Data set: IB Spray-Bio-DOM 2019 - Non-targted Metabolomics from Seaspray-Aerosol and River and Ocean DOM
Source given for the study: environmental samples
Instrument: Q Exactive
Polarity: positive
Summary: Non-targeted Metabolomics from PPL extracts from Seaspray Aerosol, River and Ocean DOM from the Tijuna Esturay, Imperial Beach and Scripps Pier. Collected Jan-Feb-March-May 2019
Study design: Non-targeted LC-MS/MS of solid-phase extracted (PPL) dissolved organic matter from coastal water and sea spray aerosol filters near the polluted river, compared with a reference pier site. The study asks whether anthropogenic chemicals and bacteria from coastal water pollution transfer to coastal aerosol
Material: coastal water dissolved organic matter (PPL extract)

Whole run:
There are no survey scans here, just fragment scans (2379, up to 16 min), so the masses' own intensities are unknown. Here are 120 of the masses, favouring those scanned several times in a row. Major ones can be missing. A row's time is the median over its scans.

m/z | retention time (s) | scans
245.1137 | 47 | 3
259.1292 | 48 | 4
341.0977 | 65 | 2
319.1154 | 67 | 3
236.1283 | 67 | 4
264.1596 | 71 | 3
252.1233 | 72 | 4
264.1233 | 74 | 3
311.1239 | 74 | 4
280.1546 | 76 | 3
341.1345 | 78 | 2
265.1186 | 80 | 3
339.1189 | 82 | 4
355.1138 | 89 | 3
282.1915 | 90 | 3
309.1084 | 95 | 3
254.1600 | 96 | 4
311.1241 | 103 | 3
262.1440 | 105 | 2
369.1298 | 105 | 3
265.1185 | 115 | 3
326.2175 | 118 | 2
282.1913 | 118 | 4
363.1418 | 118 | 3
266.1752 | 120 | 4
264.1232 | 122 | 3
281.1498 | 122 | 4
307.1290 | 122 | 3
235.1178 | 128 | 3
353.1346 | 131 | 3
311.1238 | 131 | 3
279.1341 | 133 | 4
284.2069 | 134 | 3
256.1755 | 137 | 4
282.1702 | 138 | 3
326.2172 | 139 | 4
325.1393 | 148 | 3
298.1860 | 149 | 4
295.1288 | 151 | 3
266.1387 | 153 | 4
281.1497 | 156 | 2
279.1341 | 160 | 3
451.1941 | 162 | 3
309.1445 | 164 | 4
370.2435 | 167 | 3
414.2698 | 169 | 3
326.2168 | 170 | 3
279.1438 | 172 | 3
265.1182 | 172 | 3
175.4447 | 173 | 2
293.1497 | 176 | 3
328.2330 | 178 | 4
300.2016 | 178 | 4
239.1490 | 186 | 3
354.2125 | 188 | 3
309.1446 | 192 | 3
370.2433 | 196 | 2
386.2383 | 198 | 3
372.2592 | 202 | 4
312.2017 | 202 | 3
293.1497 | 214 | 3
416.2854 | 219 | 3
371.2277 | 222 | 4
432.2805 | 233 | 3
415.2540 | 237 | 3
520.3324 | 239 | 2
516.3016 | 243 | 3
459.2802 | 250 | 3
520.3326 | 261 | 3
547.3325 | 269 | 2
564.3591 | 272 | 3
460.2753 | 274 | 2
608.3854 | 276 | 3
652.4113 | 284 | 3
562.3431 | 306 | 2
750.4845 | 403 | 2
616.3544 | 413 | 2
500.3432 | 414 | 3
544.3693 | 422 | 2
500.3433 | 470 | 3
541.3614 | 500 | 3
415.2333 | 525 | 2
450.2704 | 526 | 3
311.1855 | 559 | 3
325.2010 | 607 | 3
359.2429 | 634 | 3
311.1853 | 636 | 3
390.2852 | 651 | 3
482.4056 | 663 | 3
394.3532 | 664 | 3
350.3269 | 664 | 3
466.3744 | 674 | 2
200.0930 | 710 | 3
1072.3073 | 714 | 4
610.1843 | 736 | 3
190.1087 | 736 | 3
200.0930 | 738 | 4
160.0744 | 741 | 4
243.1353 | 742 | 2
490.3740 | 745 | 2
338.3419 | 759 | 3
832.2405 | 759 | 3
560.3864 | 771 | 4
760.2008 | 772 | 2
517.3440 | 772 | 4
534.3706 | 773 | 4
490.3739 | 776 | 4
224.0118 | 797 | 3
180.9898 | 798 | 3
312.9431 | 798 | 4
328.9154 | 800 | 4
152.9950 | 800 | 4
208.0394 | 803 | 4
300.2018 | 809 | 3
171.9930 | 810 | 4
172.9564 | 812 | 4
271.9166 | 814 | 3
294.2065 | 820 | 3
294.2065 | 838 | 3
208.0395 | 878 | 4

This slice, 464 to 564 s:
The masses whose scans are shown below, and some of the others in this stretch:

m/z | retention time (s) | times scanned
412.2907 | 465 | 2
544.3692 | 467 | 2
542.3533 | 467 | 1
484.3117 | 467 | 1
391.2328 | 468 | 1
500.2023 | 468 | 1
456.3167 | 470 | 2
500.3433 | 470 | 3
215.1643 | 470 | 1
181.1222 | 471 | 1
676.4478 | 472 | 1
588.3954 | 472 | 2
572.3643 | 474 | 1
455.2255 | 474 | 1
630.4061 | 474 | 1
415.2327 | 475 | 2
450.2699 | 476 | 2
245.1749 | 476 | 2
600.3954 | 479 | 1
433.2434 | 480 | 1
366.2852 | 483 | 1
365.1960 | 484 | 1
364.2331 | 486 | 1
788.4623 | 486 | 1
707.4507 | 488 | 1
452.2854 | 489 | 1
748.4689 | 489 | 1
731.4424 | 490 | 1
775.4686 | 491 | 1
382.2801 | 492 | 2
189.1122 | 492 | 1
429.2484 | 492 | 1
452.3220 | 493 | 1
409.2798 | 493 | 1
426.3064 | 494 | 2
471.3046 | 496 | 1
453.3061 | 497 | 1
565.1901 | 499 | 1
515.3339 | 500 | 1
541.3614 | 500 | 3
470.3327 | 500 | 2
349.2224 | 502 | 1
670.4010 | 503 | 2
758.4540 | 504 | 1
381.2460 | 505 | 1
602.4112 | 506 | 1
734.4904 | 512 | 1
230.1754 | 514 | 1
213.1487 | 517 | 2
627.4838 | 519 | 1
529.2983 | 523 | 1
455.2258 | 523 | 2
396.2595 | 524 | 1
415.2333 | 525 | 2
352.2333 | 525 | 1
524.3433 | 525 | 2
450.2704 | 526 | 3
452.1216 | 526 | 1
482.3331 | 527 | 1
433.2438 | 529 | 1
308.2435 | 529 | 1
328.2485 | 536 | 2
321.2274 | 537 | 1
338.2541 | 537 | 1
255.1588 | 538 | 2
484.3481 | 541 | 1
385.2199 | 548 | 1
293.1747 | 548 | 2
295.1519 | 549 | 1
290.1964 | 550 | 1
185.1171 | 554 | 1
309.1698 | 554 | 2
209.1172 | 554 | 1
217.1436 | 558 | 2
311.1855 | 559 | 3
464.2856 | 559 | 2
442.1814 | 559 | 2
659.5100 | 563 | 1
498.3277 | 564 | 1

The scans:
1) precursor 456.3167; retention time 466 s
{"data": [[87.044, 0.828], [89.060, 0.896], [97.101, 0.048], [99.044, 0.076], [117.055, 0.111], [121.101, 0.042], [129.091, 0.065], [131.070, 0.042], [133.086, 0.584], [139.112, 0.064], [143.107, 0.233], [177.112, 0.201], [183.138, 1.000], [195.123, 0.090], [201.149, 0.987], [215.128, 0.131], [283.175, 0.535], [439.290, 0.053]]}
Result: Ion C21H46NO9+, likely [M+NH4]+ of C21H42O9; structure open. Confidence 0.99.
Peak formulas, by exact mass:
  439.290 C21H43O9+ (NH3 lost)
  283.175 C12H27O7+
  215.128 C11H19O4+
  201.149 C11H21O3+
  195.123 C8H19O5+
  183.138 C11H19O2+
  177.112 C8H17O4+
  143.107 C8H15O2+
  139.112 C9H15O+
  131.070 C6H11O3+
  129.091 C7H13O2+
  121.101 C9H13+
  117.055 C5H9O3+
  99.044 C5H7O2+
  97.101 C7H13+
  89.060 C4H9O2+
  87.044 C4H7O2+

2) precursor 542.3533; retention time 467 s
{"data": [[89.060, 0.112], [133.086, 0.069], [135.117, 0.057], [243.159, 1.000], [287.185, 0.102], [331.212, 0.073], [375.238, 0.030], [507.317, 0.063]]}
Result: Ion C25H52NO11+, likely [M+NH4]+ of C25H48O11; structure open. Confidence 0.97.
Structure candidates for C25H48O11 [M+NH4]+, most likely first:
  O=C(O)CCCCCCCCCC(=O)OCCOCCOCCOCCOCCOCCOCCO (in silico) (0.16)
  none of these (0.84)
Peak formulas, by exact mass:
  507.317 C25H47O10+ (H2O + NH3 lost)
  287.185 C15H27O5+
  243.159 C13H23O4+
  135.117 C10H15+
  89.060 C4H9O2+

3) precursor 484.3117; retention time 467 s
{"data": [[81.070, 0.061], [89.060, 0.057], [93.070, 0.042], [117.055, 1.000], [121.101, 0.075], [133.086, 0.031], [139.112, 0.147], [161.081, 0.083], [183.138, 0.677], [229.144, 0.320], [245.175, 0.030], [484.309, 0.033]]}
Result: Ion C22H46NO10+, likely [M+NH4]+ of C22H42O10; structure open. Confidence 1.00.
Peak formulas, by exact mass:
  484.309 precursor
  229.144 C12H21O4+
  183.138 C11H19O2+
  161.081 C7H13O4+
  139.112 C9H15O+
  121.101 C9H13+
  117.055 C5H9O3+
  93.070 C7H9+
  89.060 C4H9O2+
  81.070 C6H9+

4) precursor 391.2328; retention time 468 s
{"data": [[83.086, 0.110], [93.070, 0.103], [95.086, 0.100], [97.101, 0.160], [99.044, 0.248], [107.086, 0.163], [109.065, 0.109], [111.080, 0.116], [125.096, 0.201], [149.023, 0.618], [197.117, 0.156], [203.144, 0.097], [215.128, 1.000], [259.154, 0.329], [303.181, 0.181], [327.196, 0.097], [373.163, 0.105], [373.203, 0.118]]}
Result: Ion C19H35O8+, likely [M+H]+ of C19H34O8; structure open. Confidence 0.75.
Structure candidates for C19H34O8 [M+H]+, most likely first:
  O=C1CCCCCCCC(=O)OCCOCCOCCOCCOCCO1 (in silico) (0.16)
  none of these (0.84)
Peak formulas, by exact mass:
  303.181 C15H27O6+ (C4H8O2 lost)
  259.154 C13H23O5+
  215.128 C11H19O4+
  203.144 C14H19O+
  197.117 C11H17O3+
  149.023 C8H5O3+
  125.096 C8H13O+
  111.080 C7H11O+
  109.065 C7H9O+
  107.086 C8H11+
  99.044 C5H7O2+
  97.101 C7H13+
  95.086 C7H11+
  93.070 C7H9+
  83.086 C6H11+

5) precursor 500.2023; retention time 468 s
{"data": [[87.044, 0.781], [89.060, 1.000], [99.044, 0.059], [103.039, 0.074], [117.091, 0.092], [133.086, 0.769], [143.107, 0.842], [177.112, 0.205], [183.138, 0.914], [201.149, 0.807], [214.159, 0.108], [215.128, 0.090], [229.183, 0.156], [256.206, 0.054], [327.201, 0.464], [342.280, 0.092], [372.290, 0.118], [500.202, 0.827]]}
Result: Small ions: 143.107 C8H15O2+, 117.091 C6H13O2+, 103.039 C4H7O3+, 99.044 C5H7O2+, 89.060 C4H9O2+, 87.044 C4H7O2+. Possible markers: 89.060 (polyethylene glycol unit). Formula candidates: C25H30N3O8+, score 0.11. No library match.

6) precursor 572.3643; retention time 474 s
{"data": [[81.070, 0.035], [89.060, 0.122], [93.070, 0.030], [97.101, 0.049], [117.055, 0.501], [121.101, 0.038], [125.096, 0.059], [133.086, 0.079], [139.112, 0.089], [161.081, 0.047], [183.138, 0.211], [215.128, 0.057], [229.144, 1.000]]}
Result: Best ion formula, uncertain: C26H54NO12+. Confidence 0.58.
Structure candidates for C26H50O12 [M+NH4]+, most likely first:
  O=C(CCCCCCCCC(=O)OCCOCCOCCOCCO)OCCOCCOCCOCCO (0.18)
  CCCCCCC(=O)OCCOCCOCCOCCOCCOCCOCCOCCOCC(=O)OC (0.04)
  none of these (0.78)
Peak formulas, by exact mass:
  229.144 C12H21O4+
  215.128 C11H19O4+
  183.138 C11H19O2+
  161.081 C7H13O4+
  139.112 C9H15O+
  125.096 C8H13O+
  117.055 C5H9O3+
  97.101 C7H13+
  89.060 C4H9O2+

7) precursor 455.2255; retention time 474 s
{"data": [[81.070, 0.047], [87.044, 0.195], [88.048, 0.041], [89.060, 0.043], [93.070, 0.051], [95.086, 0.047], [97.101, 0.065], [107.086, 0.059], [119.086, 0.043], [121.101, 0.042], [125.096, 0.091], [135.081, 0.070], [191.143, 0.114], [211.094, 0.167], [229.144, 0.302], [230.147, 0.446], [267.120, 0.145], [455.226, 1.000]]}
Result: Composition C21H36NaO9+; not identified further. A better scan would help confirm this. Confidence 0.92.
Peak formulas, by exact mass:
  455.226 precursor
  267.120 C12H20NaO5+
  229.144 C12H21O4+
  211.094 C9H16NaO4+
  191.143 C13H19O+
  135.081 C9H11O+
  125.096 C8H13O+
  121.101 C9H13+
  119.086 C9H11+
  107.086 C8H11+
  97.101 C7H13+
  95.086 C7H11+
  93.070 C7H9+
  89.060 C4H9O2+
  87.044 C4H7O2+
  81.070 C6H9+

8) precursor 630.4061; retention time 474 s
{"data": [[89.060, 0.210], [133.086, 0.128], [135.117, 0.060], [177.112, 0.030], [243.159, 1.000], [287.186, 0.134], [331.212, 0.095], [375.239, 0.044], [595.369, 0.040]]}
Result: Ion C29H60NO13+, likely [M+NH4]+ of C29H56O13; structure open. Confidence 0.87.
Structure candidates for C29H56O13 [M+NH4]+, most likely first:
  O=C(O)CCCCCCCCCC(=O)OCCOCCOCCOCCOCCOCCOCCOCCOCCO (in silico) (0.09)
  O=C(CCCCCCCCCC(=O)OCCOCCOCCOCCOCCO)OCCOCCOCCOCCO (in silico) (0.03)
  none of these (0.88)
Peak formulas, by exact mass:
  331.212 C17H31O6+
  287.186 C15H27O5+
  243.159 C13H23O4+
  135.117 C10H15+
  89.060 C4H9O2+

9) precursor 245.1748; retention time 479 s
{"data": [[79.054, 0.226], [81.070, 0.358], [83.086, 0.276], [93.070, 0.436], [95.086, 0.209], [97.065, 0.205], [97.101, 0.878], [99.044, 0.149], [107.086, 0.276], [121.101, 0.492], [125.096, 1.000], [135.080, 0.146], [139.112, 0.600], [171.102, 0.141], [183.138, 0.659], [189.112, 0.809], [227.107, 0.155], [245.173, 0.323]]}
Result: Ion C13H25O4+, likely [M+H]+ of C13H24O4; structure open. Confidence 0.78.
Peak formulas, by exact mass:
  245.173 precursor
  189.112 C9H17O4+ (C4H8 lost)
  183.138 C11H19O2+ (C2H6O2 lost)
  171.102 C9H15O3+ (C4H10O lost)
  139.112 C9H15O+
  125.096 C8H13O+
  121.101 C9H13+
  107.086 C8H11+
  99.044 C5H7O2+
  97.101 C7H13+
  97.065 C6H9O+
  95.086 C7H11+
  93.070 C7H9+
  83.086 C6H11+
  81.070 C6H9+
  79.054 C6H7+

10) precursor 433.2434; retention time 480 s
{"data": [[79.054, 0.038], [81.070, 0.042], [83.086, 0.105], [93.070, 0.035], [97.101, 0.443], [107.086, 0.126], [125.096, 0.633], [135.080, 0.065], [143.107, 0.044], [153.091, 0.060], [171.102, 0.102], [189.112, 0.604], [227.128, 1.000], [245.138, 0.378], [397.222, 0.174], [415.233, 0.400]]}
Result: Likely magnesium adduct ion: MgC18H39N3O5S+. Confidence 0.54.

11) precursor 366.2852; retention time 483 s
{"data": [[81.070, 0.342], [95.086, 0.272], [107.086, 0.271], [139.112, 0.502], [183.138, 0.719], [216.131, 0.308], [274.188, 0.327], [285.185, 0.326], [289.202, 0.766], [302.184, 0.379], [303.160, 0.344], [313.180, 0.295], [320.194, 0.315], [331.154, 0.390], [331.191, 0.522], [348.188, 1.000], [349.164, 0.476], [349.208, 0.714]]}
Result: Ion C18H40NO6+, likely [M+NH4]+ of C18H36O6; structure open.

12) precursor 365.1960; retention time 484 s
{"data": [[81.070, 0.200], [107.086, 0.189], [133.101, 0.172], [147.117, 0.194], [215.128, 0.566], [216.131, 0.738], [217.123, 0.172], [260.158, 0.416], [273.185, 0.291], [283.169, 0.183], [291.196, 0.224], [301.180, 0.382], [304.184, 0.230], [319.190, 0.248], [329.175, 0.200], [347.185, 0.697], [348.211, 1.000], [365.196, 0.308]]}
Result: Ion C20H29O6+, likely [M+H]+ of C20H28O6; structure open. Confidence 0.89.
Peak formulas, by exact mass:
  365.196 precursor
  347.185 C20H27O5+ (H2O lost)
  329.175 C20H25O4+ (2 H2O lost)
  319.190 C19H27O4+ (CH2O2 lost)
  301.180 C19H25O3+ (CH2O2 + H2O lost)
  291.196 C18H27O3+ (C2H2O3 lost)
  283.169 C19H23O2+
  273.185 C18H25O2+ (C2H4O4 lost)
  217.123 C14H17O2+
  215.128 C11H19O4+
  147.117 C11H15+
  107.086 C8H11+
  81.070 C6H9+

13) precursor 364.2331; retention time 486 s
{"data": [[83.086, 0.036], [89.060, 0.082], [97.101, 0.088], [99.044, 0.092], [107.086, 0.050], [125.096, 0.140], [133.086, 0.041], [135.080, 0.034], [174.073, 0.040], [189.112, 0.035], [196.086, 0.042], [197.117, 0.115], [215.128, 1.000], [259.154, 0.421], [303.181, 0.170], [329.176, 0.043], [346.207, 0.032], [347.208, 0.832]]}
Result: Tentatively 1,4,7,10,13-pentaoxacyclodocosane-14,22-dione, O=C1CCCCCCCC(=O)OCCOCCOCCOCCO1 or a related isomer (C17H30O7, [M+NH4]+). Confidence 0.51.
Structure candidates for C17H30O7 [M+NH4]+, most likely first:
  1,4,7,10,13-pentaoxacyclodocosane-14,22-dione, O=C1CCCCCCCC(=O)OCCOCCOCCOCCO1 (0.18)
  none of these (0.82)
Peak formulas, by exact mass:
  347.208 C17H31O7+ (NH3 lost)
  303.181 C15H27O6+ (C2H7NO lost)
  259.154 C13H23O5+
  215.128 C11H19O4+
  197.117 C11H17O3+
  125.096 C8H13O+
  107.086 C8H11+
  99.044 C5H7O2+
  97.101 C7H13+
  89.060 C4H9O2+

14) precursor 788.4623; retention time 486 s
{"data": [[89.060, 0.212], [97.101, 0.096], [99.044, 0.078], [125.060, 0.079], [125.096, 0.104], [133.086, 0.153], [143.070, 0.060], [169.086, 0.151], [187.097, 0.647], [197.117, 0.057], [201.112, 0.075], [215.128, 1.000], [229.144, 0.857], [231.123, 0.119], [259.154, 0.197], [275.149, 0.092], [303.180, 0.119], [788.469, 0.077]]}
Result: Best ion formula, uncertain: C34H71NNaO17+. Another ion of the same compound would help confirm this. Confidence 0.64.
Peak formulas, by exact mass:
  788.469 precursor
  303.180 C15H27O6+
  275.149 C13H23O6+
  259.154 C13H23O5+
  231.123 C11H19O5+
  229.144 C12H21O4+
  215.128 C11H19O4+
  201.112 C10H17O4+
  197.117 C11H17O3+
  187.097 C9H15O4+
  169.086 C9H13O3+
  143.070 C7H11O3+
  125.096 C8H13O+
  125.060 C7H9O2+
  99.044 C5H7O2+
  97.101 C7H13+
  89.060 C4H9O2+

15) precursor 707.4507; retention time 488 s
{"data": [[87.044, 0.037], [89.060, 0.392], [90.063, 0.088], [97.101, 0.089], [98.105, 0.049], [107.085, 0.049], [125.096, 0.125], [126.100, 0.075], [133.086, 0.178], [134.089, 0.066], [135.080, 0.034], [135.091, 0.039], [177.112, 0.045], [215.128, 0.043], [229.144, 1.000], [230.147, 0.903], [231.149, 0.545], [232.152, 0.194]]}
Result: Small ions: 125.096 C8H13O+, 97.101 C7H13+, 89.060 C4H9O2+. Possible markers: 89.060 (polyethylene glycol unit). Formula: undetermined. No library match.

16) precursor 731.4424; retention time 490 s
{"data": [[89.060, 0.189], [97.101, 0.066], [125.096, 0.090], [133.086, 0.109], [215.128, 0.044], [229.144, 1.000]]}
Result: Best ion formula, uncertain: C34H67O16+. Confidence 0.79.
Peak formulas, by exact mass:
  229.144 C12H21O4+
  215.128 C11H19O4+
  125.096 C8H13O+
  97.101 C7H13+
  89.060 C4H9O2+

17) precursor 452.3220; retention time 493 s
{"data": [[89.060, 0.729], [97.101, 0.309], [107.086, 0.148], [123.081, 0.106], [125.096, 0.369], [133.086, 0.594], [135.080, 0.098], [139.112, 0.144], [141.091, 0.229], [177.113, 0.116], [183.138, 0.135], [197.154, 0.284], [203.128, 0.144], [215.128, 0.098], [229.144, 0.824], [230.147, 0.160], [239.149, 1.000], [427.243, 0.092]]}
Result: Best ion formula, uncertain: C22H46NO8+. Confidence 0.85.
Peak formulas, by exact mass:
  239.149 C10H23O6+
  229.144 C12H21O4+
  215.128 C11H19O4+
  203.128 C10H19O4+
  197.154 C12H21O2+
  183.138 C11H19O2+
  177.113 C8H17O4+
  141.091 C8H13O2+
  139.112 C9H15O+
  135.080 C9H11O+
  125.096 C8H13O+
  123.081 C8H11O+
  107.086 C8H11+
  97.101 C7H13+
  89.060 C4H9O2+

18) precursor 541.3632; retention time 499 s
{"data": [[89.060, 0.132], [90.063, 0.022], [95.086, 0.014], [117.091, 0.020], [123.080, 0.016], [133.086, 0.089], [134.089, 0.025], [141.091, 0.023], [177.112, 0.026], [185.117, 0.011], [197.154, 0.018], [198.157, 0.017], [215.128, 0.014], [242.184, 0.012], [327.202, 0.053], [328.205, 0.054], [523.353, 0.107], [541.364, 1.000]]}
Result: Best ion formula, uncertain: C32H49N2O5+. A better scan would help confirm this. Confidence 0.80.
Peak formulas, by exact mass:
  541.364 precursor
  523.353 C32H47N2O4+ (H2O lost)
  215.128 C11H19O4+
  197.154 C12H21O2+
  185.117 C10H17O3+
  141.091 C8H13O2+
  123.080 C8H11O+
  117.091 C6H13O2+
  95.086 C7H11+

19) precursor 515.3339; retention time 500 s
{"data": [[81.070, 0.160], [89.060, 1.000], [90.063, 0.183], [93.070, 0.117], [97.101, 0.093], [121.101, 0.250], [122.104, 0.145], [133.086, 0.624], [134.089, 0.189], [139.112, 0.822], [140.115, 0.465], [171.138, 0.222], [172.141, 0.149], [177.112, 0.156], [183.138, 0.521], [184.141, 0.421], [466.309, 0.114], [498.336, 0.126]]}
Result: Small ions: 171.138 C10H19O2+, 139.112 C9H15O+, 121.101 C9H13+, 97.101 C7H13+, 93.070 C7H9+, 89.060 C4H9O2+, 81.070 C6H9+. Possible markers: 89.060 (polyethylene glycol unit). Formula candidates: C24H52O9P+, score 0.17. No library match.

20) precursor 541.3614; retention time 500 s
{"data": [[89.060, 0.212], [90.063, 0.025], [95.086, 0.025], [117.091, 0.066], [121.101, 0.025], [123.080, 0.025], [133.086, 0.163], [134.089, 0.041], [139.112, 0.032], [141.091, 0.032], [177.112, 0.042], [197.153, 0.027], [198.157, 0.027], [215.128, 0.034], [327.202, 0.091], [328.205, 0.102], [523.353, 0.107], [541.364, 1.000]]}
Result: Small ions: 141.091 C8H13O2+, 139.112 C9H15O+, 123.080 C8H11O+, 121.101 C9H13+, 117.091 C6H13O2+, 95.086 C7H11+, 89.060 C4H9O2+. Possible markers: 89.060 (polyethylene glycol unit). Formula candidates: C25H54N2O8P+, score 0.08. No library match.

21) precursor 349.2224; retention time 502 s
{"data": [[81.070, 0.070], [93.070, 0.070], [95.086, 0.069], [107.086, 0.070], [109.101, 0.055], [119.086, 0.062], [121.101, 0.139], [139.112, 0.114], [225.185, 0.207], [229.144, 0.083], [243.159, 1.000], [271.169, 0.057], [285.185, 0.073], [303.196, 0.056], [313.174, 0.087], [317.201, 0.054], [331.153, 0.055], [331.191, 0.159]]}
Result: Small ions: 139.112 C9H15O+, 121.101 C9H13+, 119.086 C9H11+, 109.101 C8H13+, 107.086 C8H11+, 95.086 C7H11+, 93.070 C7H9+, 81.070 C6H9+. Formula candidates: C17H33O7+, score 0.43. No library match.

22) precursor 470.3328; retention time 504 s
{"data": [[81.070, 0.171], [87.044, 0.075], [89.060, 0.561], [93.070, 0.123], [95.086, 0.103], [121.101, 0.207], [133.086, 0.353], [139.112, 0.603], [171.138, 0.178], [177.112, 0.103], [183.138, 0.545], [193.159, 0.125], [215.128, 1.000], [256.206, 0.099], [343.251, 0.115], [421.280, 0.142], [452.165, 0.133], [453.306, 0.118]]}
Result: Ion C22H48NO9+, likely [M+NH4]+ of C22H44O9; structure open. A better scan would help confirm this. Confidence 0.70.
Peak formulas, by exact mass:
  453.306 C22H45O9+ (NH3 lost)
  421.280 C21H41O8+
  256.206 C18H26N+
  215.128 C11H19O4+
  193.159 C13H21O+
  183.138 C11H19O2+
  177.112 C8H17O4+
  171.138 C10H19O2+
  139.112 C9H15O+
  121.101 C9H13+
  95.086 C7H11+
  93.070 C7H9+
  89.060 C4H9O2+
  87.044 C4H7O2+
  81.070 C6H9+

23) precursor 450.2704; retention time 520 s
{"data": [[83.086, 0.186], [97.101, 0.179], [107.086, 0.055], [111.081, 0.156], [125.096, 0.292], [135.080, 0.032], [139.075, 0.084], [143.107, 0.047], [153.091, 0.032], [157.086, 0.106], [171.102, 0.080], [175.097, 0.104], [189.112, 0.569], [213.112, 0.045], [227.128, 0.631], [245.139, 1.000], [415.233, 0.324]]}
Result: Best ion formula, uncertain: C21H40NO9+.
Peak formulas, by exact mass:
  415.233 C21H35O8+ (H2O + NH3 lost)
  245.139 C12H21O5+
  227.128 C12H19O4+
  213.112 C11H17O4+
  189.112 C9H17O4+
  175.097 C8H15O4+
  171.102 C9H15O3+
  157.086 C8H13O3+
  143.107 C8H15O2+
  139.075 C8H11O2+
  125.096 C8H13O+
  111.081 C7H11O+
  107.086 C8H11+
  97.101 C7H13+
  83.086 C6H11+

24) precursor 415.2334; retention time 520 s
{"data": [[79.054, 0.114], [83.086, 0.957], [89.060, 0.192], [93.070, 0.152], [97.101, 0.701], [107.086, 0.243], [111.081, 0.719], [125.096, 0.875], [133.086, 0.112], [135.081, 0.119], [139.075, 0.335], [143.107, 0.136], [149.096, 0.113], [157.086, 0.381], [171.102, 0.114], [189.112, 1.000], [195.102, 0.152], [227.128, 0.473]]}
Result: Best ion formula, uncertain: C21H35O8+. Confidence 0.58.
Peak formulas, by exact mass:
  227.128 C12H19O4+
  195.102 C11H15O3+
  189.112 C9H17O4+
  171.102 C9H15O3+
  157.086 C8H13O3+
  149.096 C10H13O+
  143.107 C8H15O2+
  139.075 C8H11O2+
  135.081 C9H11O+
  125.096 C8H13O+
  111.081 C7H11O+
  107.086 C8H11+
  97.101 C7H13+
  93.070 C7H9+
  89.060 C4H9O2+
  83.086 C6H11+
  79.054 C6H7+

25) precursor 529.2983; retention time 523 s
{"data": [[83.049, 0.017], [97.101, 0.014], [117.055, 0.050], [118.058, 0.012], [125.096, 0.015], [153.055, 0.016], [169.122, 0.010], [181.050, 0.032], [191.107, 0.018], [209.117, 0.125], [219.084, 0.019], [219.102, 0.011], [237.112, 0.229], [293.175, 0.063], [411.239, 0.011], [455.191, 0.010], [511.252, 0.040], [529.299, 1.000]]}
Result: Ion C25H46NaO10+, likely [M+Na]+ of C25H46O10; structure open. Another ion of the same compound would help confirm this. Confidence 0.81.
Peak formulas, by exact mass:
  529.299 precursor
  411.239 C22H35O7+
  237.112 C13H17O4+
  219.102 C13H15O3+
  219.084 C7H16NaO6+
  209.117 C12H17O3+
  191.107 C12H15O2+
  181.050 C9H9O4+
  169.122 C10H17O2+
  153.055 C8H9O3+
  125.096 C8H13O+
  117.055 C5H9O3+
  97.101 C7H13+
  83.049 C5H7O+

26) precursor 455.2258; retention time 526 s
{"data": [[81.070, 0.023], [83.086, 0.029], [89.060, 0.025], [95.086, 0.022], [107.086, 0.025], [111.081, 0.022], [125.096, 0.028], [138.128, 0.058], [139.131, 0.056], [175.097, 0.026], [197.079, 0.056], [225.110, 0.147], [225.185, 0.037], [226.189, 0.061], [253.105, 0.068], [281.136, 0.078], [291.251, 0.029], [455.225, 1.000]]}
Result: Ion C21H36NaO9+, likely [M+Na]+ of C21H36O9; structure open. A better scan would help confirm this. Confidence 0.71.
Peak formulas, by exact mass:
  455.225 precursor
  281.136 C13H22NaO5+
  253.105 C11H18NaO5+
  225.185 C14H25O2+
  225.110 C10H18NaO4+
  197.079 C8H14NaO4+
  175.097 C8H15O4+
  125.096 C8H13O+
  111.081 C7H11O+
  107.086 C8H11+
  95.086 C7H11+
  89.060 C4H9O2+
  83.086 C6H11+
  81.070 C6H9+

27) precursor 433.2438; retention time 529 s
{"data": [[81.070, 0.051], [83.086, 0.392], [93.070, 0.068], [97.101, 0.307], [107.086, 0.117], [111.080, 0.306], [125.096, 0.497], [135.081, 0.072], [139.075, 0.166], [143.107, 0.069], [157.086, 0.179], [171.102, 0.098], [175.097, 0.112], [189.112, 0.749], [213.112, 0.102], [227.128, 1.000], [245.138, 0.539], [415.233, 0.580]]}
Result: Likely magnesium adduct ion: MgC18H39N3O5S+. Confidence 0.54.

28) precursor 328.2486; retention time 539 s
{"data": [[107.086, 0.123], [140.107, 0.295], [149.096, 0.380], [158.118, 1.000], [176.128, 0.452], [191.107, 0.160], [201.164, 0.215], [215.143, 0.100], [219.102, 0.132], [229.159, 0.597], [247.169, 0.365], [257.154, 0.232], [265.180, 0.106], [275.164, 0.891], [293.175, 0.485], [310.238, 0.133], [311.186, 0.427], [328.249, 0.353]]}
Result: [M+H]+ of C18H33NO4; probably CC(C)CC1NC(=O)CCCCCCCC(C)OC(=O)CC1O or a near isomer. Confidence 0.72.
Peak formulas, by exact mass:
  328.249 precursor
  310.238 C18H32NO3+ (H2O lost)
  265.180 C16H25O3+
  247.169 C16H23O2+
  229.159 C16H21O+
  215.143 C15H19O+
  201.164 C15H21+
  176.128 C8H18NO3+
  158.118 C8H16NO2+
  149.096 C10H13O+
  140.107 C8H14NO+
  107.086 C8H11+

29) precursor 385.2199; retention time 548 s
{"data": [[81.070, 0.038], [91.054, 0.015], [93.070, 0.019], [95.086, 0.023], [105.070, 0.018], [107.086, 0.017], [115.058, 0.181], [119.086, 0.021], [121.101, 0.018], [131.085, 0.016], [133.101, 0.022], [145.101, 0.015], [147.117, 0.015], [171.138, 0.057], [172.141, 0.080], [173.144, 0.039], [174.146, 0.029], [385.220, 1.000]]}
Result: Small ions: 171.138 C10H19O2+, 147.117 C11H15+, 145.101 C11H13+, 131.085 C10H11+, 121.101 C9H13+, 119.086 C9H11+, 107.086 C8H11+, 105.070 C8H9+, 95.086 C7H11+, 93.070 C7H9+, 91.054 C7H7+, 81.070 C6H9+. Formula: undetermined. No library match.

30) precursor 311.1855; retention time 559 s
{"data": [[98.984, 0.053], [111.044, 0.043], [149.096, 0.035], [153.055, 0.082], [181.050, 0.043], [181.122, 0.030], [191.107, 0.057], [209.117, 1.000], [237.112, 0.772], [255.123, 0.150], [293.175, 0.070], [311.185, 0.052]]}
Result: Ion C17H27O5+, likely [M+H]+ of C17H26O5; structure open. Confidence 0.83.
Peak formulas, by exact mass:
  311.185 precursor
  293.175 C17H25O4+ (H2O lost)
  255.123 C13H19O5+ (C4H8 lost)
  237.112 C13H17O4+ (C4H10O lost)
  209.117 C12H17O3+
  191.107 C12H15O2+
  181.050 C9H9O4+
  153.055 C8H9O3+
  111.044 C6H7O2+

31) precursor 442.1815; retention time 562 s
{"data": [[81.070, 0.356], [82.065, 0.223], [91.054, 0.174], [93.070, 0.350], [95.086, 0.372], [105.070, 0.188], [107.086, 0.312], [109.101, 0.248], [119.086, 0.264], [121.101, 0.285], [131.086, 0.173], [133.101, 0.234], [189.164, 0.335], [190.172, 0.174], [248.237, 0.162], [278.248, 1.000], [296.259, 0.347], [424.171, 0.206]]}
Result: Losses from the precursor: H2O to 424.171. Small ions: 131.086 C10H11+, 121.101 C9H13+, 119.086 C9H11+, 109.101 C8H13+, 107.086 C8H11+, 105.070 C8H9+, 95.086 C7H11+, 93.070 C7H9+, 91.054 C7H7+, 82.065 C5H8N+, 81.070 C6H9+. Possible markers: 91.054 (benzyl or tropylium). Formula: undetermined. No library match.

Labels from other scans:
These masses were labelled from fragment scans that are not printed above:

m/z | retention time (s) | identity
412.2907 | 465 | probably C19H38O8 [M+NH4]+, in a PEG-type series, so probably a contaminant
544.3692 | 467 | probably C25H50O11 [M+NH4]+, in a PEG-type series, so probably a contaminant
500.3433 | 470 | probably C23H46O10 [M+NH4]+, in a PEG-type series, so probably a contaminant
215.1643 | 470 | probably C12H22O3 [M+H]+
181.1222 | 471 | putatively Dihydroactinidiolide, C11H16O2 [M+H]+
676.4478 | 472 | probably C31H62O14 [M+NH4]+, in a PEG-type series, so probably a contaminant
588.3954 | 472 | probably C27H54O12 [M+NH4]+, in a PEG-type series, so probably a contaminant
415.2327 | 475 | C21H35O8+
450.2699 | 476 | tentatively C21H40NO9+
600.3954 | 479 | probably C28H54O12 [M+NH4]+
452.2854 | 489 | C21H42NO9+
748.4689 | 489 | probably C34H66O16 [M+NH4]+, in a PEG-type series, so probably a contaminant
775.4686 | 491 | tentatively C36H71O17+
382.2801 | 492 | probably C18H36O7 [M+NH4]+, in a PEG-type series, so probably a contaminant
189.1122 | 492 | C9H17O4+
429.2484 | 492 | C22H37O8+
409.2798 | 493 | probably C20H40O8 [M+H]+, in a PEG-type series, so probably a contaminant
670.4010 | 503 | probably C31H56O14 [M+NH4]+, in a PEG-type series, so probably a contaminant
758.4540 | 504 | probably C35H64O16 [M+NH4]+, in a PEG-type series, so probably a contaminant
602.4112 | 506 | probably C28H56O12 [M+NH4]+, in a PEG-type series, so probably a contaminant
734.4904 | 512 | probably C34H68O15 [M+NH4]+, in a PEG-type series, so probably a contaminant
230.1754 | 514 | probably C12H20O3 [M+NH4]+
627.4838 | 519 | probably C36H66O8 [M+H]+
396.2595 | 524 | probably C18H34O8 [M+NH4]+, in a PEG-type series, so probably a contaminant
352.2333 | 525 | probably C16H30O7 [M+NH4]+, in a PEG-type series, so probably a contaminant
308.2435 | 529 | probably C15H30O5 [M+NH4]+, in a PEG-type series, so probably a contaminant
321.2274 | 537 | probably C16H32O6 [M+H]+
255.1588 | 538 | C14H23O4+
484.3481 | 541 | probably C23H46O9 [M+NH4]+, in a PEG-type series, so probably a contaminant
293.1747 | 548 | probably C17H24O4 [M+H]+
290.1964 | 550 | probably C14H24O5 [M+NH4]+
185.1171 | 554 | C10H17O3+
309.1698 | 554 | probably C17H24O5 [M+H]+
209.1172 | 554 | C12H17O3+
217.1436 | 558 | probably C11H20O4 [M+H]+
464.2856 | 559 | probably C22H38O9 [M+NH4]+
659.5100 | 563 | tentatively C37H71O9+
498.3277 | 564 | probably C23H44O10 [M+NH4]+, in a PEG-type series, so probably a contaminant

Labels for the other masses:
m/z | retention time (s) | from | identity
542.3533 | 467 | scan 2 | probably C25H48O11 [M+NH4]+
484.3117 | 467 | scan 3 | probably C22H42O10 [M+NH4]+
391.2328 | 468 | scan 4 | probably C19H34O8 [M+H]+
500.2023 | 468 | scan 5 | not assigned
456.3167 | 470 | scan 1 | probably C21H42O9 [M+NH4]+, in a PEG-type series, so probably a contaminant
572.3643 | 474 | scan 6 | tentatively C26H54NO12+
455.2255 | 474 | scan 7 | probably C21H36NaO9+
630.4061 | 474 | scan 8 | probably C29H56O13 [M+NH4]+
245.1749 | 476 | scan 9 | probably C13H24O4 [M+H]+
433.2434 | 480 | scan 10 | probably a magnesium adduct ion
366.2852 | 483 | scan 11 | probably C18H36O6 [M+NH4]+
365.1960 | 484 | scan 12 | probably C20H28O6 [M+H]+
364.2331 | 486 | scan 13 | tentatively 1,4,7,10,13-pentaoxacyclodocosane-14,22-dione or an isomer, C17H30O7 [M+NH4]+, usually a lab contaminant
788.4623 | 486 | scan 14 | tentatively C34H71NNaO17+
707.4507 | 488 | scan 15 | not assigned
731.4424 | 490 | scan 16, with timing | probably [M+H]+ of the molecule that gives 748.4689 (C34H66O16), in a PEG-type series, so probably a contaminant
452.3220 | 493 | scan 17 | tentatively C22H46NO8+
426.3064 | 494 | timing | probably [M+NH4]+ of the molecule that gives 409.2798 (C20H40O8), in a PEG-type series, so probably a contaminant
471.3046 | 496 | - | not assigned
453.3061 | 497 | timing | probably [M+H]+ of the molecule that gives 470.3327 (C22H44O9), in a PEG-type series, so probably a contaminant
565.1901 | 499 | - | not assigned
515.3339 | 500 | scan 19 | not assigned
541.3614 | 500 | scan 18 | tentatively C32H49N2O5+
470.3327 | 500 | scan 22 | probably C22H44O9 [M+NH4]+, in a PEG-type series, so probably a contaminant
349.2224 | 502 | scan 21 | not assigned
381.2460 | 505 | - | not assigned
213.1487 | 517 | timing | probably [M+H]+ of the molecule that gives 230.1754 (C12H20O3)
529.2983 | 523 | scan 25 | probably C25H46O10 [M+Na]+
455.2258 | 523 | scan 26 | probably C21H36O9 [M+Na]+
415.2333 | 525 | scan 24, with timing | probably [M+H-H2O]+ of the molecule that gives 455.2258 (C21H36O9)
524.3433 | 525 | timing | probably [M+NH4]+ of the molecule that gives 529.2983 (C25H46O10)
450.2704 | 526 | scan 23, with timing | probably [M+NH4]+ of the molecule that gives 455.2258 (C21H36O9)
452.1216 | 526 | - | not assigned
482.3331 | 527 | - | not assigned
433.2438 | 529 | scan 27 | probably a magnesium adduct ion
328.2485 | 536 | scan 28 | likely CC(C)CC1NC(=O)CCCCCCCC(C)OC(=O)CC1O or an isomer, C18H33NO4 [M+H]+
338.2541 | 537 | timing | probably [M+NH4]+ of the molecule that gives 321.2274 (C16H32O6)
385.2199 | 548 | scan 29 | not assigned
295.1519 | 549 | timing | probably [M+Na]+ of the molecule that gives 290.1964 (C14H24O5)
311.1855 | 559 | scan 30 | probably C17H26O5 [M+H]+
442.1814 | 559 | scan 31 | not assigned

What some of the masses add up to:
- At 489 s, 2 masses probably come from one molecule, C34H66O16, in a PEG-type series, so probably a contaminant: 748.4689 [M+NH4]+ and 731.4424 [M+H]+.
- At 493 s, 2 masses probably come from one molecule, C20H40O8, in a PEG-type series, so probably a contaminant: 409.2798 [M+H]+ and 426.3064 [M+NH4]+.
- At 500 s, 2 masses probably come from one molecule, C22H44O9, in a PEG-type series, so probably a contaminant: 470.3327 [M+NH4]+ and 453.3061 [M+H]+.
- At 514 s, 2 masses probably come from one molecule, C12H20O3: 230.1754 [M+NH4]+ and 213.1487 [M+H]+.
- At 523 s, 2 masses probably come from one molecule, C25H46O10: 529.2983 [M+Na]+ and 524.3433 [M+NH4]+.
- At 523 s, 3 masses probably come from one molecule, C21H36O9: 455.2258 [M+Na]+, 450.2704 [M+NH4]+ and 415.2333 [M+H-H2O]+.
- At 537 s, 2 masses probably come from one molecule, C16H32O6: 321.2274 [M+H]+ and 338.2541 [M+NH4]+.
- At 550 s, 2 masses probably come from one molecule, C14H24O5: 290.1964 [M+NH4]+ and 295.1519 [M+Na]+.